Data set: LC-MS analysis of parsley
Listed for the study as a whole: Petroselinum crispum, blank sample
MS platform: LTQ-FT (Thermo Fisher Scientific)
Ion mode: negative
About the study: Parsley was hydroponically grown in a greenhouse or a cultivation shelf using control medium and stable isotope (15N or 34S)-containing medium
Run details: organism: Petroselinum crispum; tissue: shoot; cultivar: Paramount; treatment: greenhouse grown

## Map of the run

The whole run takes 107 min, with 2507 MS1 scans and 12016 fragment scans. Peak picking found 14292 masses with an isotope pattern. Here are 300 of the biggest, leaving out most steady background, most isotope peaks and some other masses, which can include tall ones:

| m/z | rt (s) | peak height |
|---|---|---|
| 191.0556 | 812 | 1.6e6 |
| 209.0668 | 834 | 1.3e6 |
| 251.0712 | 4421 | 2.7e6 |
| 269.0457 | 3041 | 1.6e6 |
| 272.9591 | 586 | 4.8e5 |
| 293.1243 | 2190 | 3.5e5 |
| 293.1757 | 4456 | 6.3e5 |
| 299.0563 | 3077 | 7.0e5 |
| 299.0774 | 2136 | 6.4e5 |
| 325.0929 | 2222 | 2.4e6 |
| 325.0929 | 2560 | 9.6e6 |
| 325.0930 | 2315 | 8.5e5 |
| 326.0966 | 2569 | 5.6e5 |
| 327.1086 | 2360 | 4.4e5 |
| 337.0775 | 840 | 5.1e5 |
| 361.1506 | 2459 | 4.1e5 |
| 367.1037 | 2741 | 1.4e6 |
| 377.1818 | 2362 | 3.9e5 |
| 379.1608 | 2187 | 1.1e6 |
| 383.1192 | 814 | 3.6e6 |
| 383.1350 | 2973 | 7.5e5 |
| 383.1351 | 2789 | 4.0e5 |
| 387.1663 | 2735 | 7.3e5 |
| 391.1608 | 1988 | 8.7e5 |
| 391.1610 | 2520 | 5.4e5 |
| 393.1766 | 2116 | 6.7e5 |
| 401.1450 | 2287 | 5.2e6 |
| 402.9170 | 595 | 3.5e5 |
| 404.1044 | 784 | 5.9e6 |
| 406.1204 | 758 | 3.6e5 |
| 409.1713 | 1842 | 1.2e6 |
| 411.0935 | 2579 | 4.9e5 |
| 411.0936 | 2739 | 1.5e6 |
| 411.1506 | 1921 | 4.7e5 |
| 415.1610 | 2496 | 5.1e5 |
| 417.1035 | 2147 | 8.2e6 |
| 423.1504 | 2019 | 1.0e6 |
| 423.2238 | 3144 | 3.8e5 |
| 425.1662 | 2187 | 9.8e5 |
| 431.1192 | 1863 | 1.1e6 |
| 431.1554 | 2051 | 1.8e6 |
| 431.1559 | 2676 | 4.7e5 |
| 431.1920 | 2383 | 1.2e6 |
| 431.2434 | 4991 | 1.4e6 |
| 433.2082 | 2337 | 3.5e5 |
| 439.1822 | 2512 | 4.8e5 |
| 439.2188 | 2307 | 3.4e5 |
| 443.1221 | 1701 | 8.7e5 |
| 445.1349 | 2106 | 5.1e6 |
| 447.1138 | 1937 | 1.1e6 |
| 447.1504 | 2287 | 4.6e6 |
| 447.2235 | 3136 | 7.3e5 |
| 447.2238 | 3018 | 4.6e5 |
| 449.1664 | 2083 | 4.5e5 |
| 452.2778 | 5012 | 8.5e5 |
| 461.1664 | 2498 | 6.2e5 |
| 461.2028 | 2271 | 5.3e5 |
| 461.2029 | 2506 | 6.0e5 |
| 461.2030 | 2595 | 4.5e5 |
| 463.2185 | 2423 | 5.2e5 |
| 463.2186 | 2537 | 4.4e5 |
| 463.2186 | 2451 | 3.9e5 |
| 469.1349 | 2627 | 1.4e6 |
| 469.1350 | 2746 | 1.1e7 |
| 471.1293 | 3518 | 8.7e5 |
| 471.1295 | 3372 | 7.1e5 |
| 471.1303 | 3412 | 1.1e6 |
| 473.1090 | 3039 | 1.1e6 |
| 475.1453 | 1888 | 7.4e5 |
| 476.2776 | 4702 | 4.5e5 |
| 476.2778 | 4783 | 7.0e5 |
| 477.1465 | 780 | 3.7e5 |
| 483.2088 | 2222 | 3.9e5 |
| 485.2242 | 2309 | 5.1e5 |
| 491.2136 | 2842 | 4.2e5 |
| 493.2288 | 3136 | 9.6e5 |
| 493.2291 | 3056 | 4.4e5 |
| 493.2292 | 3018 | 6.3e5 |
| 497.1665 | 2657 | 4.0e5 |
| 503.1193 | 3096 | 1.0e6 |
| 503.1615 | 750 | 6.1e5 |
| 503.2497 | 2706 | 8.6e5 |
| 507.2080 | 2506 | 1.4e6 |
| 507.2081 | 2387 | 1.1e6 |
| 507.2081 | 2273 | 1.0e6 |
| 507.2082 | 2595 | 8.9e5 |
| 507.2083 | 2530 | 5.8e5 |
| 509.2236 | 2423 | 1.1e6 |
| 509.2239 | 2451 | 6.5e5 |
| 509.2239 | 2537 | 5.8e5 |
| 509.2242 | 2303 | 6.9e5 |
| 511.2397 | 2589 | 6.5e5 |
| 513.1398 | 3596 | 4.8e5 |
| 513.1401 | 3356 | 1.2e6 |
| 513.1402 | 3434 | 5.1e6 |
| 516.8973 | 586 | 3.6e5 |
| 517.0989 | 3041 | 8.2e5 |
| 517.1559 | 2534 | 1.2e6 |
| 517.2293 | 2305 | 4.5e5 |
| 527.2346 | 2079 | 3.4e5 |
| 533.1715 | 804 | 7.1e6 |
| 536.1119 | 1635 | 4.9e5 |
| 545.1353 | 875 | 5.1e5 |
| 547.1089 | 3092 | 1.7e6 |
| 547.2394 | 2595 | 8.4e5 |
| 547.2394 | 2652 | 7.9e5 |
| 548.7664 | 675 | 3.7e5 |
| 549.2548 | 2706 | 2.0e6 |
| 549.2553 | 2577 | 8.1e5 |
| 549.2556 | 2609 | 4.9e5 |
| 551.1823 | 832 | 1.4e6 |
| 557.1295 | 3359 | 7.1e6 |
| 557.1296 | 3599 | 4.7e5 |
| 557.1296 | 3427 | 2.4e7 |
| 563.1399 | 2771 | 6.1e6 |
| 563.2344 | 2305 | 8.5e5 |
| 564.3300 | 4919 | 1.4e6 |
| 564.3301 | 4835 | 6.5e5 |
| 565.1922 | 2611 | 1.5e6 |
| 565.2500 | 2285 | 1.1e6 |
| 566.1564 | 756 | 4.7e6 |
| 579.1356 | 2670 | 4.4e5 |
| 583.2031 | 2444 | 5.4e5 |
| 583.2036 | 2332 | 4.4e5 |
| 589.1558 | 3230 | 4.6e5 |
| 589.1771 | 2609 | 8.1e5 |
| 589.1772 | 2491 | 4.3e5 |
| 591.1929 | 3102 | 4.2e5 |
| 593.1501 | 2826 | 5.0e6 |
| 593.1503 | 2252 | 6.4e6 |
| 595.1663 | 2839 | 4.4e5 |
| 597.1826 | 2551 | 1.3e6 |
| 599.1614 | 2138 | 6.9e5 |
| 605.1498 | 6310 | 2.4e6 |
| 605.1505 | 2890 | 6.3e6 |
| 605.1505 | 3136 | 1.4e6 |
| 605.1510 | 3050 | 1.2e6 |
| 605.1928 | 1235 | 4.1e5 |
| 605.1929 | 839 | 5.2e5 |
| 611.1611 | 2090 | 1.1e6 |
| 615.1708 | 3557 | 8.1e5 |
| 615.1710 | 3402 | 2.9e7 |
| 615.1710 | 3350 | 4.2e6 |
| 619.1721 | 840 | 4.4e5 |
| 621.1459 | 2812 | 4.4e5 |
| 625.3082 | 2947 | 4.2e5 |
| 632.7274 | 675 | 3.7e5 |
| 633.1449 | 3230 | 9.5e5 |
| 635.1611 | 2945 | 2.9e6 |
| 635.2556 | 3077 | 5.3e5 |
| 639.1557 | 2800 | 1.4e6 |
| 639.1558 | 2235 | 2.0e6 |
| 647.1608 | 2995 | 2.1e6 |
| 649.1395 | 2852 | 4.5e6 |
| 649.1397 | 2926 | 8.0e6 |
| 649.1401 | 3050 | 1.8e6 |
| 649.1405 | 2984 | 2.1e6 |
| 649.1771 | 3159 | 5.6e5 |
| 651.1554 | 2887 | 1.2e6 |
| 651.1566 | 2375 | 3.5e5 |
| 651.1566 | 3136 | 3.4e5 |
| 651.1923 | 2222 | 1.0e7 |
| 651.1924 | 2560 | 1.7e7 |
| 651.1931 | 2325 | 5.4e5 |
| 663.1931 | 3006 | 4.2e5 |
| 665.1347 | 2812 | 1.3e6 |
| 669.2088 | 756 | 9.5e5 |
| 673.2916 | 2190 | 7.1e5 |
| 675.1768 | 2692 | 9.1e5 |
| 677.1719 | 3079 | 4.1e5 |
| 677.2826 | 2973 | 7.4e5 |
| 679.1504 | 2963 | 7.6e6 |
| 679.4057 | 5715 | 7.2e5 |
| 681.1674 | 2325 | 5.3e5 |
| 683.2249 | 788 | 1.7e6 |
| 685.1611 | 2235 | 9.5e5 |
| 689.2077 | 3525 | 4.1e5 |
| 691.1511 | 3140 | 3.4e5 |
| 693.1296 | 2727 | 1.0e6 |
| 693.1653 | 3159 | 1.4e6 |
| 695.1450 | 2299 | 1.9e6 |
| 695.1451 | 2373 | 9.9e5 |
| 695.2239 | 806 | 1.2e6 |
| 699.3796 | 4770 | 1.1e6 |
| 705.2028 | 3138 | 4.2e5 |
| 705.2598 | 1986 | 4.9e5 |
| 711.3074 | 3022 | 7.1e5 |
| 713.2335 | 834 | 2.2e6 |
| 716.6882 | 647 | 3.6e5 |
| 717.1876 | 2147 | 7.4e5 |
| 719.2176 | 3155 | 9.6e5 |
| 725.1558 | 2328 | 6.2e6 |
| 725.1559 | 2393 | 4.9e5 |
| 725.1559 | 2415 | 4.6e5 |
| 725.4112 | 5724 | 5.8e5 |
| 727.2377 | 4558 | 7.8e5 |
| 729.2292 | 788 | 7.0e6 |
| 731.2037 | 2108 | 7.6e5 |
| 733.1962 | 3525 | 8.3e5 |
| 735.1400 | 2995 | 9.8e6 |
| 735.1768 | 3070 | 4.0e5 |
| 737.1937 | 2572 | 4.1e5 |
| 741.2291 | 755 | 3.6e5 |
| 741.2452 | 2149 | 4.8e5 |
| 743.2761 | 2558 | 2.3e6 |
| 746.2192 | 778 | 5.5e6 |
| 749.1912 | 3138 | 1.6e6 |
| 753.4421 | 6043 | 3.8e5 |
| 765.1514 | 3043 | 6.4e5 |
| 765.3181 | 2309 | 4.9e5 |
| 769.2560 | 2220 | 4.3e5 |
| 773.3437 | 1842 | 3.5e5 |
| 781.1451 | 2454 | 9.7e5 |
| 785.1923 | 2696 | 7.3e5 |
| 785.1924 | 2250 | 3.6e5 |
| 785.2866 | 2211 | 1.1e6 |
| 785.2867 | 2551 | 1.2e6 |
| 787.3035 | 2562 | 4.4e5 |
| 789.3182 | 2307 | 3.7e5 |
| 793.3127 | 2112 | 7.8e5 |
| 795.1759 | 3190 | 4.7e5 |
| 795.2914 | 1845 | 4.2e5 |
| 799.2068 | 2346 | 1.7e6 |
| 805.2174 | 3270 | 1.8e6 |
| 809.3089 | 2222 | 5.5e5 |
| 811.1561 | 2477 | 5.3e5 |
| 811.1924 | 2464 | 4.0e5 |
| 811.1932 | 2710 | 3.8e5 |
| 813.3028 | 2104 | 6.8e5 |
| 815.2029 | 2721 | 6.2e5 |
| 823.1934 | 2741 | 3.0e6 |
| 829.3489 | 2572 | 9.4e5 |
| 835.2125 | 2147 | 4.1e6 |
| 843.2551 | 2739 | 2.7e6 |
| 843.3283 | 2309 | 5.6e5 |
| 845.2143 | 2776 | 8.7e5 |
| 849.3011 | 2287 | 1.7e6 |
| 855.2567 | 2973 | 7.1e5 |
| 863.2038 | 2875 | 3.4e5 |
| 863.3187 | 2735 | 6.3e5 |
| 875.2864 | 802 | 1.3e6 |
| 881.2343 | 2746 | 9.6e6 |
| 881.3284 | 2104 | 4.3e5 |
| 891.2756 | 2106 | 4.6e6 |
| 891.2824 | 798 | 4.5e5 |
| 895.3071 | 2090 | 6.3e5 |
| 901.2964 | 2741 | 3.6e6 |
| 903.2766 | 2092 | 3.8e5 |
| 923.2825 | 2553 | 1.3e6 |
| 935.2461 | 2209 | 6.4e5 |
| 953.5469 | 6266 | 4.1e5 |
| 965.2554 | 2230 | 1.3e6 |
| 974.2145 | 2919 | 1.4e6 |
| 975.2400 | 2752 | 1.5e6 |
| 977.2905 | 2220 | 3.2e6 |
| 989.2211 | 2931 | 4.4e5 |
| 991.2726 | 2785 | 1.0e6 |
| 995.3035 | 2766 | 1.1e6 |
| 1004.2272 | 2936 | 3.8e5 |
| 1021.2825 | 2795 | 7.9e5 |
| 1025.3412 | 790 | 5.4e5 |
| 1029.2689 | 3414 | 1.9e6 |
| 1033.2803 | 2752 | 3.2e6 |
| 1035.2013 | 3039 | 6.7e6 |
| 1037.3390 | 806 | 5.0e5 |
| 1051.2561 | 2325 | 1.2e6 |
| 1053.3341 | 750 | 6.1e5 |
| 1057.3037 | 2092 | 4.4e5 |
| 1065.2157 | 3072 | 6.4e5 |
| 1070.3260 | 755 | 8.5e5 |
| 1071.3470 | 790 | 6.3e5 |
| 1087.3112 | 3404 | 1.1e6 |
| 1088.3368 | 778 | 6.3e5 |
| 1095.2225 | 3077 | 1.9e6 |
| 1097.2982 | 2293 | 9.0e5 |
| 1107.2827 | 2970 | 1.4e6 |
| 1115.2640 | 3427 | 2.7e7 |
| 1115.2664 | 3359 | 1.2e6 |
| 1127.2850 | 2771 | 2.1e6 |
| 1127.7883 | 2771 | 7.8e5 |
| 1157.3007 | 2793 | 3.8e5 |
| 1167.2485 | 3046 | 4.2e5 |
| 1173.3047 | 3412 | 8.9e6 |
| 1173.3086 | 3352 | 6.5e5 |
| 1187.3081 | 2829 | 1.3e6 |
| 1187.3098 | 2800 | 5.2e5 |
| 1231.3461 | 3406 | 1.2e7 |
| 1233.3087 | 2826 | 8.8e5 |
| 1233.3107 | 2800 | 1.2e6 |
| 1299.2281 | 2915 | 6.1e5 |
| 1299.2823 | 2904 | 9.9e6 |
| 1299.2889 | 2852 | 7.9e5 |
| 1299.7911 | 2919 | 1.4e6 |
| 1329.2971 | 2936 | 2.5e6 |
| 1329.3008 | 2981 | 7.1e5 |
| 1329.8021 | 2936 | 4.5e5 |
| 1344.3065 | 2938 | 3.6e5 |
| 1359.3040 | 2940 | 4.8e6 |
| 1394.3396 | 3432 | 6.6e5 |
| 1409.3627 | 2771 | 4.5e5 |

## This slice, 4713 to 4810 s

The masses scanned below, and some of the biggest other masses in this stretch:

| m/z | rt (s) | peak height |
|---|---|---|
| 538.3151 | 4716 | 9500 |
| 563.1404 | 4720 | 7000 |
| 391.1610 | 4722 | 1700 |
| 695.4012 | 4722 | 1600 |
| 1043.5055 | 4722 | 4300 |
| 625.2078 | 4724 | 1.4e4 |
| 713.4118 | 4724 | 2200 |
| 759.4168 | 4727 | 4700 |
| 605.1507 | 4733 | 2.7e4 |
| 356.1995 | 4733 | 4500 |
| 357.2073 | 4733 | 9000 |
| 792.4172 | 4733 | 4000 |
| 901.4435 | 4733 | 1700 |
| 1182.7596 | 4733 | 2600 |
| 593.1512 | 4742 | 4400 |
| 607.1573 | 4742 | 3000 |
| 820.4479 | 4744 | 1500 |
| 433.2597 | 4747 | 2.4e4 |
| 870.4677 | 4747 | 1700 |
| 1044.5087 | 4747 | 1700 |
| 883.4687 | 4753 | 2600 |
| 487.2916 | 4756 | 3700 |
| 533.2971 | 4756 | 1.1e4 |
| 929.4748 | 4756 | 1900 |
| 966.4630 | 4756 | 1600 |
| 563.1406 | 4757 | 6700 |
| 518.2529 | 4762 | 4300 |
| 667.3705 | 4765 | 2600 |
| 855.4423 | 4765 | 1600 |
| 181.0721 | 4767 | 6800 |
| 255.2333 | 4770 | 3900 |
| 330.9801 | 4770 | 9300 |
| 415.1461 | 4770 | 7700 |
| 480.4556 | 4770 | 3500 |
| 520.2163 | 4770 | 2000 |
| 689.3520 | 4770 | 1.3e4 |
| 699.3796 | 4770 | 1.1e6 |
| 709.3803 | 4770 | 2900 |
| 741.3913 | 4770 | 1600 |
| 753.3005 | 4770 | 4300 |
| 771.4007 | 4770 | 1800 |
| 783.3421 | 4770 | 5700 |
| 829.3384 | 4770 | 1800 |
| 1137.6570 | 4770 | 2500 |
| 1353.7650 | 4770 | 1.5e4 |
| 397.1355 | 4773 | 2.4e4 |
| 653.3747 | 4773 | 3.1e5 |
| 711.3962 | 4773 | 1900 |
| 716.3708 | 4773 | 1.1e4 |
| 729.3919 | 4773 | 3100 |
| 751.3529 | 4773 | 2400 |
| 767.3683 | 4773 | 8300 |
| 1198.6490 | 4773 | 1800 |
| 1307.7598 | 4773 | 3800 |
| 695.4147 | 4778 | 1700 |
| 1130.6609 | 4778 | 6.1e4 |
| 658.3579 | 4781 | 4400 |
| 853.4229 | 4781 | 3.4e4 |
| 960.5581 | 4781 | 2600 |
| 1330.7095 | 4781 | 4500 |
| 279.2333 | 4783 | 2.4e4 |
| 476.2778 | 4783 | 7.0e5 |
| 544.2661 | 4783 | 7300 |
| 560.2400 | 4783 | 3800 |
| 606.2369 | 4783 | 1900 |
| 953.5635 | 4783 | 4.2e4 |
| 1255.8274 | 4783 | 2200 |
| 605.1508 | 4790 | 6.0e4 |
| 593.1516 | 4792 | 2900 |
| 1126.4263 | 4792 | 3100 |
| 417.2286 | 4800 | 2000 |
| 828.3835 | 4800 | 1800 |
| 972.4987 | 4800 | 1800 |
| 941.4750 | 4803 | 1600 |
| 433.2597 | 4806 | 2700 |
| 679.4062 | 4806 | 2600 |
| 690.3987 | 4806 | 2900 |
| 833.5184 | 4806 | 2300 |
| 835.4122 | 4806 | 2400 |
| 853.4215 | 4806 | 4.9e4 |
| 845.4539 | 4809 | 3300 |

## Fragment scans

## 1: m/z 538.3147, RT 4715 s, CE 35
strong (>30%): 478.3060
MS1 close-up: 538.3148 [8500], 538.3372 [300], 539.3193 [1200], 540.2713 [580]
Best ion formula, uncertain: C25H49NO9P-. This scan alone may not settle the call.

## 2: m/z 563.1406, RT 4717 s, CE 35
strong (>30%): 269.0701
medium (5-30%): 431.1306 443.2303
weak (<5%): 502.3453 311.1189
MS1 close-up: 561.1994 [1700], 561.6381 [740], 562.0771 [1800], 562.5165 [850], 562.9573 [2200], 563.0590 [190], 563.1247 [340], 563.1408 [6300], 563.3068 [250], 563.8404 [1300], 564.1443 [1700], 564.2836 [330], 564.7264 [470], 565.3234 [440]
Best ion formula, uncertain: C26H27O14-. This scan alone may not settle the call. Much of the strong signal is not assigned to this ion.

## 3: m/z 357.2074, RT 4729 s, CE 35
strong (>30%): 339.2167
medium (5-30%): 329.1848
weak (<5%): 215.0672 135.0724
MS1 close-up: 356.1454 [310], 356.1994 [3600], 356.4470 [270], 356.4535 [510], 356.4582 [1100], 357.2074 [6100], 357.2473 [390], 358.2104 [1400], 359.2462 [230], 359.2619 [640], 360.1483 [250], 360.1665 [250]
Best ion formula, uncertain: C22H29O4-. This scan alone may not settle the call. Much of the strong signal is not assigned to this ion.

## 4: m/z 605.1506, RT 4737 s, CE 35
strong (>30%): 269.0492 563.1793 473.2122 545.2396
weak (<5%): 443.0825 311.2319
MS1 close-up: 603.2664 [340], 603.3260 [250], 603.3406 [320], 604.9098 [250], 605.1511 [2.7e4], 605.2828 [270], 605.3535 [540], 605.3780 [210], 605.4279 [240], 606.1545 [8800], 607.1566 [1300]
Best ion formula, uncertain: C28H29O15-. This scan alone may not settle the call. Much of the strong signal is not assigned to this ion.

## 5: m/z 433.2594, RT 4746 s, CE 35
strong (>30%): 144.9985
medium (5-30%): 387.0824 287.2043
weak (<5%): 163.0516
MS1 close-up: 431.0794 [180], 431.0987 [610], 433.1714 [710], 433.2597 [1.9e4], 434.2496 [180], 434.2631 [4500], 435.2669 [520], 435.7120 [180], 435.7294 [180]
Best ion formula, uncertain: C25H37O6-. This scan alone may not settle the call. Much of the strong signal is not assigned to this ion.

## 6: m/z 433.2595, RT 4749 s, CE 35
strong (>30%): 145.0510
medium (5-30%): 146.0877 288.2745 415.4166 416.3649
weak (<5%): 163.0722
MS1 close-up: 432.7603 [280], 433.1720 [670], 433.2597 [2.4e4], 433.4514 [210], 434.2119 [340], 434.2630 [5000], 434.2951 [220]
Best ion formula, uncertain: C25H37O6-. This scan alone may not settle the call.
Fragment ions: 145.0510: C6H9O4-

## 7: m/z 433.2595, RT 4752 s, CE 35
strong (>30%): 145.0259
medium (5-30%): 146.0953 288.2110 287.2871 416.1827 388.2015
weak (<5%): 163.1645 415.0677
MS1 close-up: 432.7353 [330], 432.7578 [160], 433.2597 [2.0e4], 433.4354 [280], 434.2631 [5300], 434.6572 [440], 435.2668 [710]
Best ion formula, uncertain: C25H37O6-. Much of the strong signal is not assigned to this ion.

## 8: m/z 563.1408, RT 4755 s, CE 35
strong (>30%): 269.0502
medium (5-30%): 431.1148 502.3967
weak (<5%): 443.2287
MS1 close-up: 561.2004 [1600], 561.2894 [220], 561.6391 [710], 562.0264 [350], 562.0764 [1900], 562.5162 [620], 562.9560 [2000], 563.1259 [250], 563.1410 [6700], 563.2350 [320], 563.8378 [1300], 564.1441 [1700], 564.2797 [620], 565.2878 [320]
Best ion formula, uncertain: C26H27O14-. This scan alone may not settle the call.

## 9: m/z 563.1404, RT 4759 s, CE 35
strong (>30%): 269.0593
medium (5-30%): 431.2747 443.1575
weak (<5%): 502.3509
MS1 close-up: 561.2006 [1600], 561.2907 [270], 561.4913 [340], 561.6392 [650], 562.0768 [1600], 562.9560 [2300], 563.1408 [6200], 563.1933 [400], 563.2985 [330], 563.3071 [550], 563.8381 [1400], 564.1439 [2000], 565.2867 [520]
Best ion formula, uncertain: C26H27O14-. This scan alone may not settle the call.

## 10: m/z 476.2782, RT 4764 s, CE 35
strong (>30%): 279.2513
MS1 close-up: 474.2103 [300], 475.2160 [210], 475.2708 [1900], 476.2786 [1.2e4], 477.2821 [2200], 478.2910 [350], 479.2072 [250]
The ion is C23H43NO7P-. This scan alone may not settle the call.

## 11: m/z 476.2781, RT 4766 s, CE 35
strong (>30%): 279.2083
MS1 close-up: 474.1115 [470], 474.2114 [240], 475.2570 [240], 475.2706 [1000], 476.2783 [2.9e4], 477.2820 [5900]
Likely formula C23H44NO7P ([M-H]-, ion C23H43NO7P-). This scan alone may not settle the call.
Fragment ions: 279.2083: C14H32O3P-

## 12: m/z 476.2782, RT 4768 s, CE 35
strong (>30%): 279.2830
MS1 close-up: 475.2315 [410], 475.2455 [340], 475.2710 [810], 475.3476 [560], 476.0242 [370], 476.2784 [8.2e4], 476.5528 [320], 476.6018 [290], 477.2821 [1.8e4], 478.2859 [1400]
Best ion formula, uncertain: C23H43NO7P-. This scan alone may not settle the call.

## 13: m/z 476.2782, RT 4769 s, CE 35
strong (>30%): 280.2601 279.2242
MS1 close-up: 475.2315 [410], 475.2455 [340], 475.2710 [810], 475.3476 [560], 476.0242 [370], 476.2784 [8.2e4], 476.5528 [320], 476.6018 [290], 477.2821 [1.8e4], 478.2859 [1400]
Best ion formula, uncertain: C23H43NO7P-.

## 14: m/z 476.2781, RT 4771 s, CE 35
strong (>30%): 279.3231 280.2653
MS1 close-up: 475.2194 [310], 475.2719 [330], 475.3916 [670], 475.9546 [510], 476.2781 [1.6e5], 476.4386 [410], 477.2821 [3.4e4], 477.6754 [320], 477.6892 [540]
Best ion formula, uncertain: C23H43NO7P-. This scan alone may not settle the call. Much of the strong signal is not assigned to this ion.

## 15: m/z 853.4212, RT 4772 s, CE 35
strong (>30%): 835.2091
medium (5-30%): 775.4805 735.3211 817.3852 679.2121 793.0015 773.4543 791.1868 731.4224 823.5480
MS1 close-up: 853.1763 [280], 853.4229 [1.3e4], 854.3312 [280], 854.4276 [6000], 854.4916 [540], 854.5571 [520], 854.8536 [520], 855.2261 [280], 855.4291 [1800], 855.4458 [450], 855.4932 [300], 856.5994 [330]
Best ion formula, uncertain: C43H65O17-. Much of the strong signal is not assigned to this ion.

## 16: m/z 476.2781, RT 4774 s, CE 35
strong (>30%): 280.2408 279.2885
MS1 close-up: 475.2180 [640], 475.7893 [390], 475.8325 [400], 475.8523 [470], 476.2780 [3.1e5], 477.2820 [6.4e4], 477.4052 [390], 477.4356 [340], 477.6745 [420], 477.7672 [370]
Best ion formula, uncertain: C23H43NO7P-.

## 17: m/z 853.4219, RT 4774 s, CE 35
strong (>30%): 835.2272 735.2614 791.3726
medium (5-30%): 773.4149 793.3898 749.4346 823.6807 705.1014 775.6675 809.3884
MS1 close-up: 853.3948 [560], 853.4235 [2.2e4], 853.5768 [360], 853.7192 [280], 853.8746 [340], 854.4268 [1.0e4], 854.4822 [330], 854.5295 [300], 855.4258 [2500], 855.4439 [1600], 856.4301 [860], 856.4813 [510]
Best ion formula, uncertain: C43H65O17-. This scan alone may not settle the call. Much of the strong signal is not assigned to this ion.

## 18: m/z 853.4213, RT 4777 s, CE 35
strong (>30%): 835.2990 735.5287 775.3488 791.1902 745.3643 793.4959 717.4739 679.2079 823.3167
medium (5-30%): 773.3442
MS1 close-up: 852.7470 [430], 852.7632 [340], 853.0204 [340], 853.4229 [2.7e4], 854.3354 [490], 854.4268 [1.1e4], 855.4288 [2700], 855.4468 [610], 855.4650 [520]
Best ion formula, uncertain: C43H65O17-. Much of the strong signal is not assigned to this ion.

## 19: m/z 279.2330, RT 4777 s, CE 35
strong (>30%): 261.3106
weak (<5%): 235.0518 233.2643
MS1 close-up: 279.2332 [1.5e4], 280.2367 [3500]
Best ion formula, uncertain: C18H31O2-. Much of the strong signal is not assigned to this ion.

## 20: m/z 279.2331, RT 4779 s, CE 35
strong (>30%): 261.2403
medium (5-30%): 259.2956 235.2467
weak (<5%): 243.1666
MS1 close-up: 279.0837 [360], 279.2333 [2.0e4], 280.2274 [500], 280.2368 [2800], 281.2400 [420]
Best ion formula, uncertain: C18H31O2-. Much of the strong signal is not assigned to this ion.

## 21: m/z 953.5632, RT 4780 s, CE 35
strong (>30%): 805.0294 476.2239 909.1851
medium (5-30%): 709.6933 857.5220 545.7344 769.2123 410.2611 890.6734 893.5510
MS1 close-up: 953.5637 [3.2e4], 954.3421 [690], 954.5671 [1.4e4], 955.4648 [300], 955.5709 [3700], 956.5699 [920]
Best ion formula, uncertain: C46H87N2O14P2-. This ion alone may not settle the call. Much of the strong signal is not assigned to this ion.

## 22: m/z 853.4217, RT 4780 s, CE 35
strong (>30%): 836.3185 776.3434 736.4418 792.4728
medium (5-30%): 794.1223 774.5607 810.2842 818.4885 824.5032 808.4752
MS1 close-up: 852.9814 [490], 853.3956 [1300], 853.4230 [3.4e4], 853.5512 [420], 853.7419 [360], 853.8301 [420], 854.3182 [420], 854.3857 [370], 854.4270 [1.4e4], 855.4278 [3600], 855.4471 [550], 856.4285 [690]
Best ion formula, uncertain: C43H65O17-. This scan alone may not settle the call. Much of the strong signal is not assigned to this ion.

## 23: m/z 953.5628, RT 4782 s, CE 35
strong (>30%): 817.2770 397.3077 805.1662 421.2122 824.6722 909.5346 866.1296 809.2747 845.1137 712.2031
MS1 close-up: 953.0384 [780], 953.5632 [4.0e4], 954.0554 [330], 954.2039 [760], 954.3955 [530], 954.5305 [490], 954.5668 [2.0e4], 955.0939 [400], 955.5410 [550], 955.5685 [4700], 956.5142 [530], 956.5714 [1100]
Best ion formula, uncertain: C46H87N2O14P2-. This ion alone may not settle the call. Much of the strong signal is not assigned to this ion.

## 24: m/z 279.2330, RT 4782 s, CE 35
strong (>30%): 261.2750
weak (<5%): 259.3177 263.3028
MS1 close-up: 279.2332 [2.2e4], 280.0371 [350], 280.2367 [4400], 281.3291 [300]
Best ion formula, uncertain: C18H31O2-. This scan alone may not settle the call. Much of the strong signal is not assigned to this ion.

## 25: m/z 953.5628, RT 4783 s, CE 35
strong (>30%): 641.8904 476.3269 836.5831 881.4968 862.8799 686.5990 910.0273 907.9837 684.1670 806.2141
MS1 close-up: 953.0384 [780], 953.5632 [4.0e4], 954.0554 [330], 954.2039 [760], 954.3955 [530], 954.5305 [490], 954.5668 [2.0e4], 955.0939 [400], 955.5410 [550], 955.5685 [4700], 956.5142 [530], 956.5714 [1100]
Best ion formula, uncertain: C46H87N2O14P2-. This ion alone may not settle the call. Much of the strong signal is not assigned to this ion.

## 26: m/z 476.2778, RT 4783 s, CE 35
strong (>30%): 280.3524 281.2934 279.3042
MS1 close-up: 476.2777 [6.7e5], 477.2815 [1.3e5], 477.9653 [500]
Best ion formula, uncertain: C23H43NO7P-.

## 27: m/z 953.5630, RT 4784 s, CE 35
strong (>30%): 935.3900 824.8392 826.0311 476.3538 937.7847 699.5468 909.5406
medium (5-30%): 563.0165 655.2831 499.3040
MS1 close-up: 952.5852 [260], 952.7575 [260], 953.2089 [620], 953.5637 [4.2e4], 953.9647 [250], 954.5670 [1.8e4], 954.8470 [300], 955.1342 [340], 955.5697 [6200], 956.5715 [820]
Best ion formula, uncertain: C46H87N2O14P2-. This ion alone may not settle the call. Much of the strong signal is not assigned to this ion.

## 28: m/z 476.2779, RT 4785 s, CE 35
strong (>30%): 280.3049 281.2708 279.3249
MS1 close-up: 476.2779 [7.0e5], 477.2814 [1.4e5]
Best ion formula, uncertain: C23H43NO7P-. This scan alone may not settle the call.

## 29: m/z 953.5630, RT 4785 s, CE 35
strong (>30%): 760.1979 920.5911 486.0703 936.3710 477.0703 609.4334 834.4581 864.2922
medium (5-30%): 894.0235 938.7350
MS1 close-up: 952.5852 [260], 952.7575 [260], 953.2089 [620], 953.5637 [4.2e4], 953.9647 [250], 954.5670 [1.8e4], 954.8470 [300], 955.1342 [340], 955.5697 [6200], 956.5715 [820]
Best ion formula, uncertain: C46H87N2O14P2-. This ion alone may not settle the call. Much of the strong signal is not assigned to this ion.

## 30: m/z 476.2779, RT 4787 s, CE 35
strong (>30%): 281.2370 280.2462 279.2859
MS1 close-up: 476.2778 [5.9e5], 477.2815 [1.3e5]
Best ion formula, uncertain: C23H43NO7P-. This scan alone may not settle the call.

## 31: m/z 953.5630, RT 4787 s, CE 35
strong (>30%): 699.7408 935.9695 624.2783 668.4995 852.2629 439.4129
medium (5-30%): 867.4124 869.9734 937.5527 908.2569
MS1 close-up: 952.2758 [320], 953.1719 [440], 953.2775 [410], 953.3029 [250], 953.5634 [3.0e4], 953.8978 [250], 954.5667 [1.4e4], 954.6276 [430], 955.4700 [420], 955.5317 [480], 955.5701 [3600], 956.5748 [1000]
Best ion formula, uncertain: C46H87N2O14P2-. This ion alone may not settle the call. Much of the strong signal is not assigned to this ion.

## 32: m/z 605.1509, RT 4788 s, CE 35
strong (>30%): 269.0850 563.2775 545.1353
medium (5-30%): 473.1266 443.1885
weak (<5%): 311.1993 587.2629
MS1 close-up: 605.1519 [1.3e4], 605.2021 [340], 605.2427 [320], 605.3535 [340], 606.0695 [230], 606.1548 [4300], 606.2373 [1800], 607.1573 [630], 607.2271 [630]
The ion is C28H29O15-. This scan alone may not settle the call. Much of the strong signal is not assigned to this ion.

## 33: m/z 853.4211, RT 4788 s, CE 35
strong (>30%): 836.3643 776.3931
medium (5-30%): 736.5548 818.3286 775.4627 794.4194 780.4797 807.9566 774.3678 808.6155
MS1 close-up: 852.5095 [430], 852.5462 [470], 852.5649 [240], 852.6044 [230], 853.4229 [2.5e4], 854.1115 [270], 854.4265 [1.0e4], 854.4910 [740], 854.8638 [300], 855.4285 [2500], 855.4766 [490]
Best ion formula, uncertain: C43H65O17-. This scan alone may not settle the call. Much of the strong signal is not assigned to this ion.

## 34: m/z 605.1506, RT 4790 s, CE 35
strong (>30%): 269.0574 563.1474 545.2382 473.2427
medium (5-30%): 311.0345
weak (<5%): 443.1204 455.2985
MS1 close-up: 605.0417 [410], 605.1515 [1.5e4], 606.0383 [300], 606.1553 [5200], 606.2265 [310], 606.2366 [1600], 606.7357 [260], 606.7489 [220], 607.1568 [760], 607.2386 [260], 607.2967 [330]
The ion is C28H29O15-. This scan alone may not settle the call. Much of the strong signal is not assigned to this ion.

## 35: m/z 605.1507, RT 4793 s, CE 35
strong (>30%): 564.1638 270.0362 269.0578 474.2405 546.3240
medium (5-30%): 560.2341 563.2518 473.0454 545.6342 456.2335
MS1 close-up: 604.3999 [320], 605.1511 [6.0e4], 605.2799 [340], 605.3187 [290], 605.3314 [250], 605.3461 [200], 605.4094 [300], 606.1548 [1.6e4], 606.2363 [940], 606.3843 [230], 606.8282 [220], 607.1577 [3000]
The ion is C28H29O15-. This scan alone may not settle the call. Much of the strong signal is not assigned to this ion.

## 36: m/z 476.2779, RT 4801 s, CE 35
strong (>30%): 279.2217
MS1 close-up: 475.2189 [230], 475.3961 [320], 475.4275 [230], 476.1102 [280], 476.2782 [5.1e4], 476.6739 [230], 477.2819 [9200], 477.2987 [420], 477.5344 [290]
Probably LPE 18:2, C23H44NO7P, as [M-H]-. This scan alone may not settle the call.
Fragment ions: 279.2217: C17H29NO2-•

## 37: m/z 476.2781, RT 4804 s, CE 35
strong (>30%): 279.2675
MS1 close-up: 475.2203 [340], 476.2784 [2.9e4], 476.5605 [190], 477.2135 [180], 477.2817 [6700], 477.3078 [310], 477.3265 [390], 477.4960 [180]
Best ion formula, uncertain: C23H43NO7P-. This scan alone may not settle the call.

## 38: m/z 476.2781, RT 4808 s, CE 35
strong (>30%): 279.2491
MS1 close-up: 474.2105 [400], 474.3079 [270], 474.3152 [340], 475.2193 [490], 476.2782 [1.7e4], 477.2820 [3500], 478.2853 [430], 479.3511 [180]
Best ion formula, uncertain: C23H43NO7P-. This scan alone may not settle the call.

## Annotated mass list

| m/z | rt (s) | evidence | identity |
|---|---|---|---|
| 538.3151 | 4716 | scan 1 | tentatively C25H49NO9P- |
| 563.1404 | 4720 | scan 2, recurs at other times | tentatively C26H27O14- (the spectrum may be mixed) (perhaps background, or a peak's tail) |
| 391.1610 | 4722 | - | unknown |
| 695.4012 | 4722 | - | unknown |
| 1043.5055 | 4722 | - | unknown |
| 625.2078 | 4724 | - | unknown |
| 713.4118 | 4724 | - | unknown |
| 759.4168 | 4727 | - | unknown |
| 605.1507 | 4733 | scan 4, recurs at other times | tentatively C28H29O15- (the spectrum may be mixed) (perhaps background, or a peak's tail) |
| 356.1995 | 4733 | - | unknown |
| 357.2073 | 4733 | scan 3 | tentatively C22H29O4- (the spectrum may be mixed) |
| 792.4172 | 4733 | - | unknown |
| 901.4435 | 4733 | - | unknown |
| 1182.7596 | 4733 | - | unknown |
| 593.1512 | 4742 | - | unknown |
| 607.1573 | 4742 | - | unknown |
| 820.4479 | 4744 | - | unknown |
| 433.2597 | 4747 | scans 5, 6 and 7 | tentatively C25H37O6- (the spectrum may be mixed) |
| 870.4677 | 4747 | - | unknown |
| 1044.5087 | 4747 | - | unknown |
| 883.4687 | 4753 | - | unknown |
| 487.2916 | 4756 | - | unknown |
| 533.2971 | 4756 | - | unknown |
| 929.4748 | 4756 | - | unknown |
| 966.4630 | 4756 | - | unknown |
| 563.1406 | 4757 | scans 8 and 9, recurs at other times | tentatively C26H27O14- (perhaps background, or a peak's tail) |
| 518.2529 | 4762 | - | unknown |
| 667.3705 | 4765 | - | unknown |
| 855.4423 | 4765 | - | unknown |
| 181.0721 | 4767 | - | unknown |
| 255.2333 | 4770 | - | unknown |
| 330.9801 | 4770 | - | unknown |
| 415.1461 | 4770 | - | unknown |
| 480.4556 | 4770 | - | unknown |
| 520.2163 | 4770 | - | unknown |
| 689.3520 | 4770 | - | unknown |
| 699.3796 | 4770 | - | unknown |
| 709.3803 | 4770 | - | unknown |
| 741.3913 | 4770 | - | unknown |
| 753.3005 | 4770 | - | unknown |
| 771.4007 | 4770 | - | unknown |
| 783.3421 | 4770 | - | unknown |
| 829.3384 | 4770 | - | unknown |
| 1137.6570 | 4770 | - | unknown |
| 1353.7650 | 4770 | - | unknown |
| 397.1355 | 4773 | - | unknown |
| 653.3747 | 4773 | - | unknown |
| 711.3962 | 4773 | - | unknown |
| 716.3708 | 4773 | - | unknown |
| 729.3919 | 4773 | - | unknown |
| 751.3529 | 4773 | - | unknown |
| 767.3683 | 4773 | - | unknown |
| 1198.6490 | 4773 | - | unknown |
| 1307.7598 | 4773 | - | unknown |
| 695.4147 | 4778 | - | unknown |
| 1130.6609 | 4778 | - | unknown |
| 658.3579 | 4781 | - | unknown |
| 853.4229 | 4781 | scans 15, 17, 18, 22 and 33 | tentatively C43H65O17- (the spectrum may be mixed) |
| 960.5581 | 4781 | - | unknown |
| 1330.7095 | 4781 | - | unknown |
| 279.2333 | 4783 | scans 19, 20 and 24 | tentatively C18H31O2- (the spectrum may be mixed) |
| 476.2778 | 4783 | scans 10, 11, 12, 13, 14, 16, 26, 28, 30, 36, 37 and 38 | likely LPE 18:2, C23H44NO7P [M-H]- |
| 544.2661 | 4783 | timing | probably [M-H+HCOONa]- of the molecule that gives 476.2778 (likely LPE 18:2) |
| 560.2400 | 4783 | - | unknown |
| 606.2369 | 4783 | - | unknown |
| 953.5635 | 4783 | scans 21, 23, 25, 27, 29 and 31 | tentatively C46H87N2O14P2- (the spectrum may be mixed) |
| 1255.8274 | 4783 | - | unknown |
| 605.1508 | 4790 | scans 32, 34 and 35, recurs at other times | probably C28H29O15- (the spectrum may be mixed) (perhaps background, or a peak's tail) |
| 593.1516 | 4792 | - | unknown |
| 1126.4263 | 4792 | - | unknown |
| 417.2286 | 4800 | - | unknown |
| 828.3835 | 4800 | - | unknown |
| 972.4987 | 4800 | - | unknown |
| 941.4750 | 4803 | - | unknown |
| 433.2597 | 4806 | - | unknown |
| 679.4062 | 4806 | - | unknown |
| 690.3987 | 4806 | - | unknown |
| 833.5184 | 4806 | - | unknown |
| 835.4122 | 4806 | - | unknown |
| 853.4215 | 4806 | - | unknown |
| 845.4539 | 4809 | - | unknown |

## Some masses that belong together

- At 4783 s, 2 masses probably come from one molecule, likely LPE 18:2 (C23H44NO7P): 476.2778 [M-H]- and 544.2661 [M-H+HCOONa]-.